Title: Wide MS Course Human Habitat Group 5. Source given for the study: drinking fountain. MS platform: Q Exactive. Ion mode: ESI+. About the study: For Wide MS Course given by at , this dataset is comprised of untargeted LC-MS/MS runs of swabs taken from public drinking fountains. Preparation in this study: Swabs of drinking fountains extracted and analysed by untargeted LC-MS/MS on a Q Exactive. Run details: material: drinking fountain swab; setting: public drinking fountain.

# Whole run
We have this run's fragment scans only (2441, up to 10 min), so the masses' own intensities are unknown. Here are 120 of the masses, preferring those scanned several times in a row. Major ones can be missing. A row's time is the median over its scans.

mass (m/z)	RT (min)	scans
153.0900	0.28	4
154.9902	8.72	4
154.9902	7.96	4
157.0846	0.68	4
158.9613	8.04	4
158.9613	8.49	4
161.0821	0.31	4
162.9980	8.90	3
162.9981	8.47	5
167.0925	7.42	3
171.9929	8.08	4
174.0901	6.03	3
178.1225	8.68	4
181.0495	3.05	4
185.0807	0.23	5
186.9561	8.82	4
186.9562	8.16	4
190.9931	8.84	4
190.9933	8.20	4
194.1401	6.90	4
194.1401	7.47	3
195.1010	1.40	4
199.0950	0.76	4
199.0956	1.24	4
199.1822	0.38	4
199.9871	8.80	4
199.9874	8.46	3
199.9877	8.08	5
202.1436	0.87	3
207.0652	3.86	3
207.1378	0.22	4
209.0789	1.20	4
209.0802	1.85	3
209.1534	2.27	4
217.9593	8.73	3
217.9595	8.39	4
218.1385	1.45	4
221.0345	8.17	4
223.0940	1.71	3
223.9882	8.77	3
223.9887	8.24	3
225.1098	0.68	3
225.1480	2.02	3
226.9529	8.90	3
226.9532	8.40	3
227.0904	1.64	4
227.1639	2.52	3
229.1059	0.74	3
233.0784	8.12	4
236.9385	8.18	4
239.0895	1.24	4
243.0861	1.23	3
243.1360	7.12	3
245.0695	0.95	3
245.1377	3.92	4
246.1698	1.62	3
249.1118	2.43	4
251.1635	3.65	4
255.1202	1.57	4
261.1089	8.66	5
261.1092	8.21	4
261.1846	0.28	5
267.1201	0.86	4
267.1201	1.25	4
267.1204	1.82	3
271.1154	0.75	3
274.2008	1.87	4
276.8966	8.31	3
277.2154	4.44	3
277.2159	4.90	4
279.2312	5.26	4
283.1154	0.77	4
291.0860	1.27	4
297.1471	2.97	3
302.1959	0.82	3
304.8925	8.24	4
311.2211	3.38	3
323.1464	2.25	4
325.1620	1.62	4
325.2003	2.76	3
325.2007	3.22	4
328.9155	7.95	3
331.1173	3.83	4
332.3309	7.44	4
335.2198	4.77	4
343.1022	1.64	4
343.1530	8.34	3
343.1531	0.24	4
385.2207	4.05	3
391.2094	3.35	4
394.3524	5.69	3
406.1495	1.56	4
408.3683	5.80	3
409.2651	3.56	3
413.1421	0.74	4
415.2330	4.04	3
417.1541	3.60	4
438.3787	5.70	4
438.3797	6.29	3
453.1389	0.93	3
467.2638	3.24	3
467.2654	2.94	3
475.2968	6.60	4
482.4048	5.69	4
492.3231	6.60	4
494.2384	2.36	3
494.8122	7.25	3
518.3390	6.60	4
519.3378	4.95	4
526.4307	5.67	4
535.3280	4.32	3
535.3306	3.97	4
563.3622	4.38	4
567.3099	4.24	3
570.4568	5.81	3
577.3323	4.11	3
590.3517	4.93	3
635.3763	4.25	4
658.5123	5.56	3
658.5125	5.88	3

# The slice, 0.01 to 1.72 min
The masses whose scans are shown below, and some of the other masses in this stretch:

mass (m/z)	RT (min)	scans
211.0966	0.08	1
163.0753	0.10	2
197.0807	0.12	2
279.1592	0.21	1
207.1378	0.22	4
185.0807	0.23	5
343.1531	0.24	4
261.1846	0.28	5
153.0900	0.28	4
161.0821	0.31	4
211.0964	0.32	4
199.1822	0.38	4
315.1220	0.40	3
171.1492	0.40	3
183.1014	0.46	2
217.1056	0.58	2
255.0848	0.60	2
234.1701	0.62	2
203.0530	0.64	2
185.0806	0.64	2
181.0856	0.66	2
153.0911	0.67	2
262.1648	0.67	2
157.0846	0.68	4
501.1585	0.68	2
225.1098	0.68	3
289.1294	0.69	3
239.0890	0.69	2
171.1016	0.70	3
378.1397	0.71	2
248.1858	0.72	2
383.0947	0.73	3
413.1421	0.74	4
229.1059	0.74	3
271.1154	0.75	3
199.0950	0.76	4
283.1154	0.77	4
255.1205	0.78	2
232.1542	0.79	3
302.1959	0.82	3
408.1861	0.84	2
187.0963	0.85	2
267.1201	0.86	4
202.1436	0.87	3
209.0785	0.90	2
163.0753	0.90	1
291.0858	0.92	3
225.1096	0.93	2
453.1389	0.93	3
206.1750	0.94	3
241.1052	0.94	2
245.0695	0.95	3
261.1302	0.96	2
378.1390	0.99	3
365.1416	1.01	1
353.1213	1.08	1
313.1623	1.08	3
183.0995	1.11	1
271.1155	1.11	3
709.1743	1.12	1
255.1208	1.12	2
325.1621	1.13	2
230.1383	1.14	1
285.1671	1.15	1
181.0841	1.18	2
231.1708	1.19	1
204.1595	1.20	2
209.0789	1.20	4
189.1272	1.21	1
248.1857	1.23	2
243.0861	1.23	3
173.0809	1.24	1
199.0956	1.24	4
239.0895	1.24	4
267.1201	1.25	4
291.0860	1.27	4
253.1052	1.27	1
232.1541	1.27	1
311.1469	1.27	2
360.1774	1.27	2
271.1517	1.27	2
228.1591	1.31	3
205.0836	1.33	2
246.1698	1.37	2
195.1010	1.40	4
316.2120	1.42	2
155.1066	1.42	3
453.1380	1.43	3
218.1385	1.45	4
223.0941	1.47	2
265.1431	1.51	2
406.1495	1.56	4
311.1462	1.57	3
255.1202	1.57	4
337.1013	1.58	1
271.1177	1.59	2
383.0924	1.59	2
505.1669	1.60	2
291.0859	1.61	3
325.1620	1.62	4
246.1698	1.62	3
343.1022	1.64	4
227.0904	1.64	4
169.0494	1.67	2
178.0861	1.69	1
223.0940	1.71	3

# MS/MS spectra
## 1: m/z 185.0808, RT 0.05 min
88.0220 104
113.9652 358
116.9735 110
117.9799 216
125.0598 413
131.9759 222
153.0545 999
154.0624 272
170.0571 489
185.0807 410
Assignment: Ion C9H13O4+, likely [M+H]+ of C9H12O4; structure open. Estimated probability 0.98.
Possible structures for C9H12O4 [M+H]+ (probability):
- 3,4,5-Trimethoxyphenol, COc1cc(O)cc(OC)c1OC: 0.11
- 2,4,5-trimethoxyphenol, COc1cc(OC)c(OC)cc1O: 0.06
- ubiquinol-0, COc1c(O)cc(C)c(O)c1OC: 0.04
- other: 0.79
Annotated peaks:
- 125.0598 = C7H9O2+
- 153.0545 = C8H9O3+
- 154.0624 = C8H10O3+•
- 170.0571 = C8H10O4+•
- 185.0807 = C9H13O4+ (precursor)

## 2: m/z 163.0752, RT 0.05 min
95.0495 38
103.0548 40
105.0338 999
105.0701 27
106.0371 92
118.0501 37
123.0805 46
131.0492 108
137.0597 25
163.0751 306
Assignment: Ion formula C10H11O2+; adduct and structure open. May be an in-source fragment. Estimated probability 1.00.
Annotated peaks:
- 105.0338 = C7H5O+
- 131.0492 = C9H7O+
- 163.0751 = C10H11O2+ (precursor)

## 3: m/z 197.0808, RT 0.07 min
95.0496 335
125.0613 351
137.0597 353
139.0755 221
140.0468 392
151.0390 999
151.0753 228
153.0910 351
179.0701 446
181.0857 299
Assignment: Ion formula C10H13O4+; adduct and structure open. Estimated probability 1.00.
Possible structures for C10H12O4 [M+H]+ (probability):
- Cantharidin, CC12C(=O)OC(=O)C1(C)C1CCC2O1: 0.26
- 7-methyl-4,7,8,9-tetrahydro-3H-1,5-benzodioxepine-2,6-dione, CC1CCC2=C(OCCC(=O)O2)C1=O: 0.04
- other: 0.70
Annotated peaks:
- 95.0496 = C6H7O+
- 137.0597 = C8H9O2+
- 139.0755 = C8H11O2+
- 140.0468 = C7H8O3+•
- 151.0390 = C8H7O3+
- 151.0753 = C9H11O2+
- 179.0701 = C10H11O3+

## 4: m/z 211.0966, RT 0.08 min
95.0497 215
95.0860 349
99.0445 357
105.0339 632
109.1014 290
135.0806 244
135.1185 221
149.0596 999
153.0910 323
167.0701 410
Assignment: Ion C11H15O4+, likely [M+H]+ of C11H14O4; structure open. Estimated probability 0.94. Class: Benzene and substituted derivatives.
Possible structures for C11H14O4 [M+H]+ (probability):
- 2-(2-Hydroxyethoxy)ethyl benzoate, O=C(OCCOCCO)c1ccccc1: 0.31
- other: 0.69
Annotated peaks:
- 95.0497 = C6H7O+
- 95.0860 = C7H11+
- 99.0445 = C5H7O2+
- 105.0339 = C7H5O+
- 109.1014 = C8H13+
- 149.0596 = C9H9O2+
- 167.0701 = C9H11O3+

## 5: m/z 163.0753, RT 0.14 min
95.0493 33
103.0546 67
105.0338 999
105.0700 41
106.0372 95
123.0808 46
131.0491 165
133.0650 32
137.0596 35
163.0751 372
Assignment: Ion formula C10H11O2+; adduct and structure open. May be an in-source fragment. Estimated probability 1.00.
Annotated peaks:
- 103.0546 = C8H7+
- 105.0338 = C7H5O+
- 105.0700 = C8H9+
- 131.0491 = C9H7O+
- 163.0751 = C10H11O2+ (precursor)

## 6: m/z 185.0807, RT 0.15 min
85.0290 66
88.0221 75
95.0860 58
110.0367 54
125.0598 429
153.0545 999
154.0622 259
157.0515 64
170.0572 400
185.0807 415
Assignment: Ion C9H13O4+, likely [M+H]+ of C9H12O4; structure open. Estimated probability 0.99. Class: Phenols.
Annotated peaks:
- 85.0290 = C4H5O2+
- 95.0860 = C7H11+
- 125.0598 = C7H9O2+
- 153.0545 = C8H9O3+
- 154.0622 = C8H10O3+•
- 170.0572 = C8H10O4+•
- 185.0807 = C9H13O4+ (precursor)

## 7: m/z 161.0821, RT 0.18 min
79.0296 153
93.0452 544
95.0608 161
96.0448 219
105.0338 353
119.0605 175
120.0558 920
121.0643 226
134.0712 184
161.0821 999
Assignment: Ion formula C8H9N4+; adduct and structure open. Estimated probability 0.97.
Annotated peaks:
- 79.0296 = C4H3N2+
- 93.0452 = C5H5N2+
- 95.0608 = C5H7N2+
- 119.0605 = C7H7N2+
- 120.0558 = C6H6N3+
- 121.0643 = C6H7N3+•
- 134.0712 = C7H8N3+
- 161.0821 = C8H9N4+ (precursor)

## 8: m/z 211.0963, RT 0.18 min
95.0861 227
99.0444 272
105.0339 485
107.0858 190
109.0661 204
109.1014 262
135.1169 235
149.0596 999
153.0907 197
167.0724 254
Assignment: Ion C11H15O4+, likely [M+H]+ of C11H14O4; structure open. Estimated probability 0.94. Class: Benzene and substituted derivatives.
Possible structures for C11H14O4 [M+H]+ (probability):
- 2-(2-Hydroxyethoxy)ethyl benzoate, O=C(OCCOCCO)c1ccccc1: 0.31
- other: 0.69
Annotated peaks:
- 95.0861 = C7H11+
- 99.0444 = C5H7O2+
- 105.0339 = C7H5O+
- 107.0858 = C8H11+
- 109.1014 = C8H13+
- 149.0596 = C9H9O2+

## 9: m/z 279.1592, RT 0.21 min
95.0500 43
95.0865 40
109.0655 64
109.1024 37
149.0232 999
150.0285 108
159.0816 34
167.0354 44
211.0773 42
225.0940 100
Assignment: Ion C16H23O4+, likely [M+H]+ of C16H22O4; structure open. Estimated probability 0.97. Class: Benzene and substituted derivatives.
Possible structures for C16H22O4 [M+H]+ (probability):
- Dibutyl phthalate, CCCCOC(=O)c1ccccc1C(=O)OCCCC: 0.09
- Diisobutyl phthalate, CC(C)COC(=O)c1ccccc1C(=O)OCC(C)C: 0.08
- Octyl hydrogen phthalate, CCCCCCCCOC(=O)c1ccccc1C(=O)O: 0.07
- other: 0.76
Annotated peaks:
- 95.0500 = C6H7O+
- 109.0655 = C7H9O+
- 149.0232 = C8H5O3+

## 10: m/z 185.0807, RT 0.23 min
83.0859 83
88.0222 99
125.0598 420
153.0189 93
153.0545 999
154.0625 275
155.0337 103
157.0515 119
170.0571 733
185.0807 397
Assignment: Ion C9H13O4+, likely [M+H]+ of C9H12O4; structure open. Estimated probability 0.99. Class: Phenols.
Annotated peaks:
- 83.0859 = C6H11+
- 125.0598 = C7H9O2+
- 153.0545 = C8H9O3+
- 154.0625 = C8H10O3+•
- 155.0337 = C7H7O4+
- 170.0571 = C8H10O4+•
- 185.0807 = C9H13O4+ (precursor)

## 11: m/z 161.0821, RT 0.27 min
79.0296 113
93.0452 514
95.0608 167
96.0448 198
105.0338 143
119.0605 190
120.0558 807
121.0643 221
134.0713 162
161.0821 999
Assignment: Ion formula C8H9N4+; adduct and structure open. Estimated probability 0.97.
Annotated peaks:
- 79.0296 = C4H3N2+
- 93.0452 = C5H5N2+
- 95.0608 = C5H7N2+
- 119.0605 = C7H7N2+
- 120.0558 = C6H6N3+
- 121.0643 = C6H7N3+•
- 134.0713 = C7H8N3+
- 161.0821 = C8H9N4+ (precursor)

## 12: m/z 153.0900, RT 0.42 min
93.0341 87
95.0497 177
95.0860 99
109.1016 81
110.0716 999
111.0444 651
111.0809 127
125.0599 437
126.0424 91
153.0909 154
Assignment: Tentative composition C9H13O2+. A better scan would help confirm this. Estimated probability 0.64.
Possible structures for C9H12O2 [M+H]+ (probability):
- 3,5-Dimethoxytoluene, COc1cc(C)cc(OC)c1: 0.10
- Trimethylhydroquinone, Cc1cc(O)c(C)c(C)c1O: 0.04
- 4-methyl-2-propylcyclopent-4-ene-1,3-dione, CCCC1C(=O)C=C(C)C1=O: 0.04
- 1-(5-methoxycyclohexa-1,4-dien-1-yl)ethanone, COC1=CCC=C(C(C)=O)C1: 0.03
- other: 0.79
Annotated peaks:
- 93.0341 = C6H5O+
- 95.0497 = C6H7O+
- 95.0860 = C7H11+
- 109.1016 = C8H13+
- 111.0444 = C6H7O2+
- 111.0809 = C7H11O+
- 125.0599 = C7H9O2+

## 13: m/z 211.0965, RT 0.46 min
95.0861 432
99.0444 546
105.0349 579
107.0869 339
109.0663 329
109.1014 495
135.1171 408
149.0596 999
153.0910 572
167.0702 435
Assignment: Ion C11H15O4+, likely [M+H]+ of C11H14O4; structure open. A better scan would help confirm this. Estimated probability 0.92.
Possible structures for C11H14O4 [M+H]+ (probability):
- 2-(2-Hydroxyethoxy)ethyl benzoate, O=C(OCCOCCO)c1ccccc1: 0.12
- other: 0.88
Annotated peaks:
- 95.0861 = C7H11+
- 99.0444 = C5H7O2+
- 109.1014 = C8H13+
- 149.0596 = C9H9O2+
- 167.0702 = C9H11O3+

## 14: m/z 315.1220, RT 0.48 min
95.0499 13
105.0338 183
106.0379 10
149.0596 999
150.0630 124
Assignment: Likely Diethylene glycol dibenzoate, O=C(OCCOCCOC(=O)c1ccccc1)c1ccccc1 or a close isomer (C18H18O5, [M+H]+). Estimated probability 0.89.
Possible structures for C18H18O5 [M+H]+ (probability):
- Diethylene glycol dibenzoate, O=C(OCCOCCOC(=O)c1ccccc1)c1ccccc1: 0.42
- other: 0.58
Annotated peaks:
- 105.0338 = C7H5O+
- 149.0596 = C9H9O2+

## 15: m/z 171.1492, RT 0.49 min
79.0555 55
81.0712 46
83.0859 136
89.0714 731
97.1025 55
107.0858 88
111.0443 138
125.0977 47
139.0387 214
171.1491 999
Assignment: Ion C9H19N2O+, likely [M+H]+ of C9H18N2O; structure open. Estimated probability 0.90.
Possible structures for C9H18N2O [M+H]+ (probability):
- 3-Cyclohexyl-1,1-dimethylurea, CN(C)C(=O)NC1CCCCC1: 0.25
- 1-Cyclohexyl-3-ethylurea, CCNC(=O)NC1CCCCC1: 0.05
- other: 0.70
Annotated peaks:
- 83.0859 = C6H11+
- 89.0714 = C3H9N2O+
- 107.0858 = C8H11+
- 171.1491 = C9H19N2O+ (precursor)

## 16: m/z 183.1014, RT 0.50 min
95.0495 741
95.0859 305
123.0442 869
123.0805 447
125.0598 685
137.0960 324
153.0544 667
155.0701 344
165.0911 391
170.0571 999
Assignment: Ion C10H15O3+, likely [M+H]+ of C10H14O3; structure open. Estimated probability 0.85.
Annotated peaks:
- 95.0495 = C6H7O+
- 95.0859 = C7H11+
- 123.0442 = C7H7O2+
- 125.0598 = C7H9O2+
- 137.0960 = C9H13O+
- 153.0544 = C8H9O3+
- 155.0701 = C8H11O3+
- 165.0911 = C10H13O2+

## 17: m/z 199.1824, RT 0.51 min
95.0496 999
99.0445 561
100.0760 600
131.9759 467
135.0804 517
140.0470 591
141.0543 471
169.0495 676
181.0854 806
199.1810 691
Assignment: Reads as inorganic or metal-containing ion. A better scan would help confirm this. Estimated probability 0.69.

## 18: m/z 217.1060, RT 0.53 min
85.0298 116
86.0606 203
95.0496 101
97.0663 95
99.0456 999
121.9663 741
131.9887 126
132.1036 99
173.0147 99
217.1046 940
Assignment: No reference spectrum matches. No formula scored well. Fragments with one fitting formula: 95.0496 C6H7O+, 86.0606 C4H8NO+.

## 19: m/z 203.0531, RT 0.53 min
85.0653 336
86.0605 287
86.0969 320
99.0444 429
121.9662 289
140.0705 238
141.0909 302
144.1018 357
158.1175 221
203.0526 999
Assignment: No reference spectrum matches. No formula scored well.

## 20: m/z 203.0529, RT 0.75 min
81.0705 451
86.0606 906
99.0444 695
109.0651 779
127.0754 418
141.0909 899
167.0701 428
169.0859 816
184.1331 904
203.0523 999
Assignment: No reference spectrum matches. No formula scored well.

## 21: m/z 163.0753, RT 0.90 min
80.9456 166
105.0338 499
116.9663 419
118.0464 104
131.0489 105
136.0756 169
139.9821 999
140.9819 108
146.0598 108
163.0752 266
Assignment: Ion formula C10H11O2+; adduct and structure open. Much of the strong signal is not assigned to this ion.

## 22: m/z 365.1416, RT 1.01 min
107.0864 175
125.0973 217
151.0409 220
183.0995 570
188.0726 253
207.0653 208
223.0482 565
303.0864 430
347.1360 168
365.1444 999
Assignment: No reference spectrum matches. No formula scored well. Fragments with one fitting formula: 107.0864 C8H11+.

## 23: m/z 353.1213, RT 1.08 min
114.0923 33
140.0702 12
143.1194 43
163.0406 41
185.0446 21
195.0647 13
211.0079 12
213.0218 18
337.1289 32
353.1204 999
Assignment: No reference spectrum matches. No formula scored well. Fragments with one fitting formula: 114.0923 C6H12NO+.

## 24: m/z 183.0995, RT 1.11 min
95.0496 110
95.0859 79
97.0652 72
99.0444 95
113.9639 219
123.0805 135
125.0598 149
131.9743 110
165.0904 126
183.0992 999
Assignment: C6H11N6O+ fits the precursor's mass; [M+H]+ of C6H10N6O. Structure not assigned.

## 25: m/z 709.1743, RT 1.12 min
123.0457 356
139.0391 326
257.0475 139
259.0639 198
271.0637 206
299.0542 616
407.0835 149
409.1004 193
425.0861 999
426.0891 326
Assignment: [M+H]+ of C35H32O16; a weak lead is Epicatechin-(2alpha->7,4alpha->8)-epicatechin 3-arabinoside, Oc1cc(O)c2c(c1)OC1(c3ccc(O)c(O)c3)Oc3cc(O)c4c(c3C2C1OC1OCC(O)C(O)C1O)OC(c1ccc(O)c(O)c1)C(O)C4 or something close to it. Estimated probability 0.52. Class: Flavonoids.
Possible structures for C35H32O16 [M+H]+ (probability):
- Epicatechin-(2alpha->7,4alpha->8)-epicatechin 3-arabinoside, Oc1cc(O)c2c(c1)OC1(c3ccc(O)c(O)c3)Oc3cc(O)c4c(c3C2C1OC1OCC(O)C(O)C1O)OC(c1ccc(O)c(O)c1)C(O)C4: 0.41
- Oc1cc(O)c2c(c1)OC1(c3ccc(O)c(O)c3)Oc3cc(O)c4c(c3C2C1O)OC(c1ccc(O)c(O)c1)C(OC1OCC(O)C(O)C1O)C4 (in silico): 0.06
- other: 0.53
Annotated peaks:
- 139.0391 = C7H7O3+
- 299.0542 = C16H11O6+
- 407.0835 = C15H19O13+
- 409.1004 = C15H21O13+
- 425.0861 = C22H17O9+

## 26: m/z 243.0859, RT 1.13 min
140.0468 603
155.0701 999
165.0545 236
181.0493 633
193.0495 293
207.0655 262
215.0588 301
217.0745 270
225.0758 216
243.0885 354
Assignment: Tentatively 2,3-dihydroxy-1-(4-hydroxy-3,5-dimethoxyphenyl)propan-1-one, COc1cc(C(=O)C(O)CO)cc(OC)c1O (C11H14O6, [M+H]+). Estimated probability 0.58.
Possible structures for C11H14O6 [M+H]+ (probability):
- 2,3-dihydroxy-1-(4-hydroxy-3,5-dimethoxyphenyl)propan-1-one, COc1cc(C(=O)C(O)CO)cc(OC)c1O: 0.58
- methyl 2-hydroxy-2-(4-hydroxy-3,5-dimethoxyphenyl)acetate, COC(=O)C(O)c1cc(OC)c(O)c(OC)c1: 0.04
- syringylglycerol, COc1cc(C(=O)OCCO)cc(OC)c1O: 0.03
- other: 0.35
Annotated peaks:
- 140.0468 = C7H8O3+•
- 155.0701 = C8H11O3+
- 165.0545 = C9H9O3+
- 181.0493 = C9H9O4+
- 193.0495 = C10H9O4+
- 207.0655 = C11H11O4+
- 225.0758 = C11H13O5+
- 243.0885 = C11H15O6+ (precursor)

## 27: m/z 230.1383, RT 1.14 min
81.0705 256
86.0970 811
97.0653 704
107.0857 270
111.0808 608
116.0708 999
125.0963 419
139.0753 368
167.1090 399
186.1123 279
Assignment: Tentative composition C11H20NO4+. Estimated probability 0.79.
Annotated peaks:
- 81.0705 = C6H9+
- 97.0653 = C6H9O+
- 107.0857 = C8H11+
- 111.0808 = C7H11O+
- 139.0753 = C8H11O2+
- 186.1123 = C9H16NO3+

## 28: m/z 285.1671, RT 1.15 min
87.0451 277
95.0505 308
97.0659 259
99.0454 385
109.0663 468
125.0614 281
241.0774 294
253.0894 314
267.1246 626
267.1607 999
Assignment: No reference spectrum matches. No formula scored well.

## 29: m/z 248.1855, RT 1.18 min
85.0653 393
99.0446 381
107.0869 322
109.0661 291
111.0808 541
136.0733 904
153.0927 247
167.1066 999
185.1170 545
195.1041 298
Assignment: Ion C12H26NO4+, likely [M+NH4]+ of C12H22O4; structure open. Estimated probability 0.80.
Annotated peaks:
- 85.0653 = C5H9O+
- 99.0446 = C5H7O2+
- 111.0808 = C7H11O+
- 167.1066 = C10H15O2+
- 185.1170 = C10H17O3+

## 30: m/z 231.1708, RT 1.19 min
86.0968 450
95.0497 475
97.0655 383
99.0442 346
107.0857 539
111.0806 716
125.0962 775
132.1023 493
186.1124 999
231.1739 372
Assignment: Ion C11H23N2O3+, likely [M+H]+ of C11H22N2O3; structure open. Estimated probability 0.89. Class: Carboxylic acids and derivatives. A better scan would help confirm this.
Annotated peaks:
- 86.0968 = C5H12N+
- 95.0497 = C6H7O+
- 97.0655 = C6H9O+
- 99.0442 = C5H7O2+
- 107.0857 = C8H11+
- 111.0806 = C7H11O+
- 132.1023 = C6H14NO2+
- 186.1124 = C9H16NO3+

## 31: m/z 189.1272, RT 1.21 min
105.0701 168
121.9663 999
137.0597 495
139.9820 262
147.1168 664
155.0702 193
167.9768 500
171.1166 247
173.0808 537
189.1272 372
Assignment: Ion formula C13H17O+; adduct and structure open. A better scan would help confirm this. Much of the strong signal is not assigned to this ion.

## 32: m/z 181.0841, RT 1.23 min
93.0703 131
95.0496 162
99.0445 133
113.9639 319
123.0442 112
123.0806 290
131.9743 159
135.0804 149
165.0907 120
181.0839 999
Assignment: Tentative composition C8H14NaO3+. The call may need more than this one scan. Estimated probability 0.72.
Annotated peaks:
- 93.0703 = C7H9+
- 95.0496 = C6H7O+
- 99.0445 = C5H7O2+
- 181.0839 = C8H14NaO3+ (precursor)

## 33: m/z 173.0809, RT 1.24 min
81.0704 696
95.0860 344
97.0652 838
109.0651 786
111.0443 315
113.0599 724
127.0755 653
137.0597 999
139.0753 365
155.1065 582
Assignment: Ion formula C8H13O4+; adduct and structure open. Estimated probability 1.00.
Annotated peaks:
- 81.0704 = C6H9+
- 95.0860 = C7H11+
- 97.0652 = C6H9O+
- 109.0651 = C7H9O+
- 111.0443 = C6H7O2+
- 113.0599 = C6H9O2+
- 127.0755 = C7H11O2+
- 137.0597 = C8H9O2+

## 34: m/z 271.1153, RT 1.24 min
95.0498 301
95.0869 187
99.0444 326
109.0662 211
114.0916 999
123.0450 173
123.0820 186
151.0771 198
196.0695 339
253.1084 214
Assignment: Tentative composition C11H20NaO6+. Another ion of the same compound would help confirm this.

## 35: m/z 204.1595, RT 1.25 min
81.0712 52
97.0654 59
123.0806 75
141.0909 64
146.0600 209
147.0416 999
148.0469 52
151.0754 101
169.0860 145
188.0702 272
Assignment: Tentative composition C10H22NO3+. The call may need more than this one scan. Much of the strong signal is not assigned to this ion.

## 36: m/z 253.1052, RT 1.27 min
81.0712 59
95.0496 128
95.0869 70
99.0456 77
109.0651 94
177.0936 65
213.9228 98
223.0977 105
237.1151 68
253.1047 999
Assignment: Tentative composition C11H18NaO5+.

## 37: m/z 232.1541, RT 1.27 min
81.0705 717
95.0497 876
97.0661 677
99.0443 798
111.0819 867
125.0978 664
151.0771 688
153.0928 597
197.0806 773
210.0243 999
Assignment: Ion formula C11H22NO4+; adduct and structure open. Much of the strong signal is not assigned to this ion.

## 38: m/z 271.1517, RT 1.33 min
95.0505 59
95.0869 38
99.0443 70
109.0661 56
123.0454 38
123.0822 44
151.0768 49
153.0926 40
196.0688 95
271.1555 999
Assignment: Reads as inorganic or metal-containing ion. A better scan would help confirm this. Estimated probability 0.78.

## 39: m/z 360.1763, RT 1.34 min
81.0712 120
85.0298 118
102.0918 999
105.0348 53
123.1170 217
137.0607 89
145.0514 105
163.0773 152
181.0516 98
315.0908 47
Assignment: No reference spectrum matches. No formula scored well. Fragments with one fitting formula: 137.0607 C8H9O2+, 123.1170 C9H15+, 102.0918 C5H12NO+.

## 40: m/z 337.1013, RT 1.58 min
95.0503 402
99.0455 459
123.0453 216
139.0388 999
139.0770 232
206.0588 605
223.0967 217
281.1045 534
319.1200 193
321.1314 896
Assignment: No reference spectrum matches. No formula scored well.

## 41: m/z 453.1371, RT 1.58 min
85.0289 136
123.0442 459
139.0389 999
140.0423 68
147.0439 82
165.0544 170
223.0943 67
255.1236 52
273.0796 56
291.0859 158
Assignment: Ion C21H25O11+, likely [M+H]+ of C21H24O11; structure open. Estimated probability 0.98. Class: Flavonoids.
Possible structures for C21H24O11 [M+H]+ (probability):
- Catechin 7-O-glucopyranoside, OCC1OC(Oc2cc(O)c3c(c2)OC(c2ccc(O)c(O)c2)C(O)C3)C(O)C(O)C1O: 0.50
- Catechin-5-O-glucoside, OCC1OC(Oc2cc(O)cc3c2CC(O)C(c2ccc(O)c(O)c2)O3)C(O)C(O)C1O: 0.17
- Catechin 4'-O-glucopyranoside, OCC1OC(Oc2ccc(C3Oc4cc(O)cc(O)c4CC3O)cc2O)C(O)C(O)C1O: 0.07
- Catechin 3'-glucoside, OCC1OC(Oc2cc(C3Oc4cc(O)cc(O)c4CC3O)ccc2O)C(O)C(O)C1O: 0.05
- other: 0.21
Annotated peaks:
- 85.0289 = C4H5O2+
- 123.0442 = C7H7O2+
- 139.0389 = C7H7O3+
- 147.0439 = C9H7O2+
- 165.0544 = C9H9O3+
- 255.1236 = C13H19O5+
- 291.0859 = C15H15O6+

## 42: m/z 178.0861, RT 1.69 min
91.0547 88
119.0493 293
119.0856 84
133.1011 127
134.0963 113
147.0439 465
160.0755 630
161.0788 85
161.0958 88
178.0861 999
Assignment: Ion C10H12NO2+, likely [M+H]+ of C10H11NO2; structure open. Estimated probability 0.87.
Annotated peaks:
- 91.0547 = C7H7+
- 119.0493 = C8H7O+
- 119.0856 = C9H11+
- 134.0963 = C9H12N+
- 147.0439 = C9H7O2+
- 160.0755 = C10H10NO+
- 178.0861 = C10H12NO2+ (precursor)

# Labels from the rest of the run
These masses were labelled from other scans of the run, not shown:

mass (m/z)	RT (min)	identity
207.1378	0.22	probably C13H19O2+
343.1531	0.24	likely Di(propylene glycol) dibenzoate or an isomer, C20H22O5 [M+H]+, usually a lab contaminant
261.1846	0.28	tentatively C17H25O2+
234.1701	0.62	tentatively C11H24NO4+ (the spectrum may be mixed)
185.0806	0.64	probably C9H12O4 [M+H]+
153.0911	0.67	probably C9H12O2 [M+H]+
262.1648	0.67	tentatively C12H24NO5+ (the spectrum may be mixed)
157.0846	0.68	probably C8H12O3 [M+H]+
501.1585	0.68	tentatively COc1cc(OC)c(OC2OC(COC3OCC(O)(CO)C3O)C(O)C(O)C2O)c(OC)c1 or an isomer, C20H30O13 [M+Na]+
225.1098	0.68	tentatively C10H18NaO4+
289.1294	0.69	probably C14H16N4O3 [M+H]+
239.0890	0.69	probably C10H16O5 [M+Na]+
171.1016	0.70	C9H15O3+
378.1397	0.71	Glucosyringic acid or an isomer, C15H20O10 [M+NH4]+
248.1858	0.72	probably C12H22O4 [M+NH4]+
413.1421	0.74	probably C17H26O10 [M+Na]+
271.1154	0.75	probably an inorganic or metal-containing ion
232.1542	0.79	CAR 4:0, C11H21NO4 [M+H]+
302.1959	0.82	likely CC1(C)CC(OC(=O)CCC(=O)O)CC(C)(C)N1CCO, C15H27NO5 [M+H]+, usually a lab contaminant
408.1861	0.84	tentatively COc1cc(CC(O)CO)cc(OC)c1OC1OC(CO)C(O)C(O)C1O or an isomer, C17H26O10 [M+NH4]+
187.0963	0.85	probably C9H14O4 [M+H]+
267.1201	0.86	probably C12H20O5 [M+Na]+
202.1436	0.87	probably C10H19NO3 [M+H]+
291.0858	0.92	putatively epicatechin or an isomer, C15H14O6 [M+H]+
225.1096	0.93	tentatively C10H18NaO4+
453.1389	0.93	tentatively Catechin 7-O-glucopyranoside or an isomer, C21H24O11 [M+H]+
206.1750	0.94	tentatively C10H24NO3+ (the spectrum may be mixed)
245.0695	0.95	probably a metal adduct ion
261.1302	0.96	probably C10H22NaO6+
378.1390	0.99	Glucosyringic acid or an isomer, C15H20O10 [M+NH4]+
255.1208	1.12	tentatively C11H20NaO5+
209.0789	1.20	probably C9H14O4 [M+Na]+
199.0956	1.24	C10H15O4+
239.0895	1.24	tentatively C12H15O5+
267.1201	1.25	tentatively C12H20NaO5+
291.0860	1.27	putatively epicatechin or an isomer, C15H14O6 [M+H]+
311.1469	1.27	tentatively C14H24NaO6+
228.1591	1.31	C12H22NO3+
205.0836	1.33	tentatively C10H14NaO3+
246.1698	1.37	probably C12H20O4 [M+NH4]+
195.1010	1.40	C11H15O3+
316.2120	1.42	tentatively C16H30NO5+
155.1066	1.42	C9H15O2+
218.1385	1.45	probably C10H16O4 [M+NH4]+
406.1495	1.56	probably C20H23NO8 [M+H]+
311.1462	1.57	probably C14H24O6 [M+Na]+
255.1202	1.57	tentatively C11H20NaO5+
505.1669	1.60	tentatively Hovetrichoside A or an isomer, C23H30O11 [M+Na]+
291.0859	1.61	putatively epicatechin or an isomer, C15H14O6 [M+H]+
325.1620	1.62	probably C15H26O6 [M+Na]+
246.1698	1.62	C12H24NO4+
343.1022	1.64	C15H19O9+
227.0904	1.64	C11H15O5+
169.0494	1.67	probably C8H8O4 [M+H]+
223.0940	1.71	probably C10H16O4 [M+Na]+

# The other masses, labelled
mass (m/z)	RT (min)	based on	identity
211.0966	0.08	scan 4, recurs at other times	probably C11H14O4 [M+H]+ (perhaps background, or a peak's tail)
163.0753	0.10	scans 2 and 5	C10H11O2+
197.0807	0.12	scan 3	C10H13O4+
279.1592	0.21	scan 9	probably C16H22O4 [M+H]+
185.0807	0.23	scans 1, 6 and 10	probably C9H12O4 [M+H]+
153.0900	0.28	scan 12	tentatively C9H13O2+
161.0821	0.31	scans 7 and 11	C8H9N4+
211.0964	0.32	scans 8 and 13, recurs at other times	probably C11H14O4 [M+H]+ (perhaps background, or a peak's tail)
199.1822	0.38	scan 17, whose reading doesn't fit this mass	not assigned
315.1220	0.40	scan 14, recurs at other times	likely Diethylene glycol dibenzoate or an isomer, C18H18O5 [M+H]+, usually a lab contaminant (perhaps background, or a peak's tail)
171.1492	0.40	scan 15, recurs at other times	probably C9H18N2O [M+H]+ (perhaps background, or a peak's tail)
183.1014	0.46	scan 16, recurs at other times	probably C10H14O3 [M+H]+ (perhaps background, or a peak's tail)
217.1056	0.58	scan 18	not assigned
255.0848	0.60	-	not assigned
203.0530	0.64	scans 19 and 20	not assigned
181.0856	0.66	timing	probably [M+H-2H2O]+ of the molecule that gives 239.0890 (C10H16O5)
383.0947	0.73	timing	probably [M+Na]+ of the molecule that gives 378.1397 (Glucosyringic acid or an isomer)
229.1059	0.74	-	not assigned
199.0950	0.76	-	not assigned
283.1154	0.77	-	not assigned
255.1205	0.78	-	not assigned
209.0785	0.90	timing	probably [M+Na]+ of the molecule that gives 187.0963 (C9H14O4)
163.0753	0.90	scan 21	probably C10H11O2+ (the spectrum may be mixed)
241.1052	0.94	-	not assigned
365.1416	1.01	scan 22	not assigned
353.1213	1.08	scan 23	not assigned
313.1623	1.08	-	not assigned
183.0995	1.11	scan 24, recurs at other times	probably C6H10N6O [M+H]+ (perhaps background, or a peak's tail)
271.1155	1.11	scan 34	tentatively C11H20NaO6+
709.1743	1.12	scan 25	tentatively Epicatechin-(2alpha->7,4alpha->8)-epicatechin 3-arabinoside or an isomer, C35H32O16 [M+H]+
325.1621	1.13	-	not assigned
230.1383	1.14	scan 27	tentatively C11H20NO4+
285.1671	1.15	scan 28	not assigned
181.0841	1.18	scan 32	tentatively C8H14NaO3+
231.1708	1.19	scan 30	probably C11H22N2O3 [M+H]+
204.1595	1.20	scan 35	tentatively C10H22NO3+ (the spectrum may be mixed)
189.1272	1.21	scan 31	probably C13H17O+ (the spectrum may be mixed)
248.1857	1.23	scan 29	probably C12H22O4 [M+NH4]+
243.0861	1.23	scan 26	tentatively 2,3-dihydroxy-1-(4-hydroxy-3,5-dimethoxyphenyl)propan-1-one, C11H14O6 [M+H]+
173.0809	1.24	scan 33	C8H13O4+
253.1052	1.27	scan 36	tentatively C11H18NaO5+
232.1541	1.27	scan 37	probably C11H22NO4+ (the spectrum may be mixed)
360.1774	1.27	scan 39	not assigned
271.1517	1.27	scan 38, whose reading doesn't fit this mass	not assigned
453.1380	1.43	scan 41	probably C21H24O11 [M+H]+
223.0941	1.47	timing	probably [M+Na]+ of the molecule that gives 218.1385 (C10H16O4)
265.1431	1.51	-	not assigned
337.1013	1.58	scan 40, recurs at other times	not assigned (perhaps background, or a peak's tail)
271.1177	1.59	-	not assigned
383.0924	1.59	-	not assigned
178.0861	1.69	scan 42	probably C10H11NO2 [M+H]+

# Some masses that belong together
- At 0.69 min, 2 masses probably come from one molecule, C10H16O5: 239.0890 [M+Na]+ and 181.0856 [M+H-2H2O]+.
- At 0.71 min, 2 masses probably come from one molecule, Glucosyringic acid or an isomer (C15H20O10): 378.1397 [M+NH4]+ and 383.0947 [M+Na]+.
- At 0.85 min, 2 masses probably come from one molecule, C9H14O4: 187.0963 [M+H]+ and 209.0785 [M+Na]+.
- At 1.45 min, 2 masses probably come from one molecule, C10H16O4: 218.1385 [M+NH4]+ and 223.0941 [M+Na]+.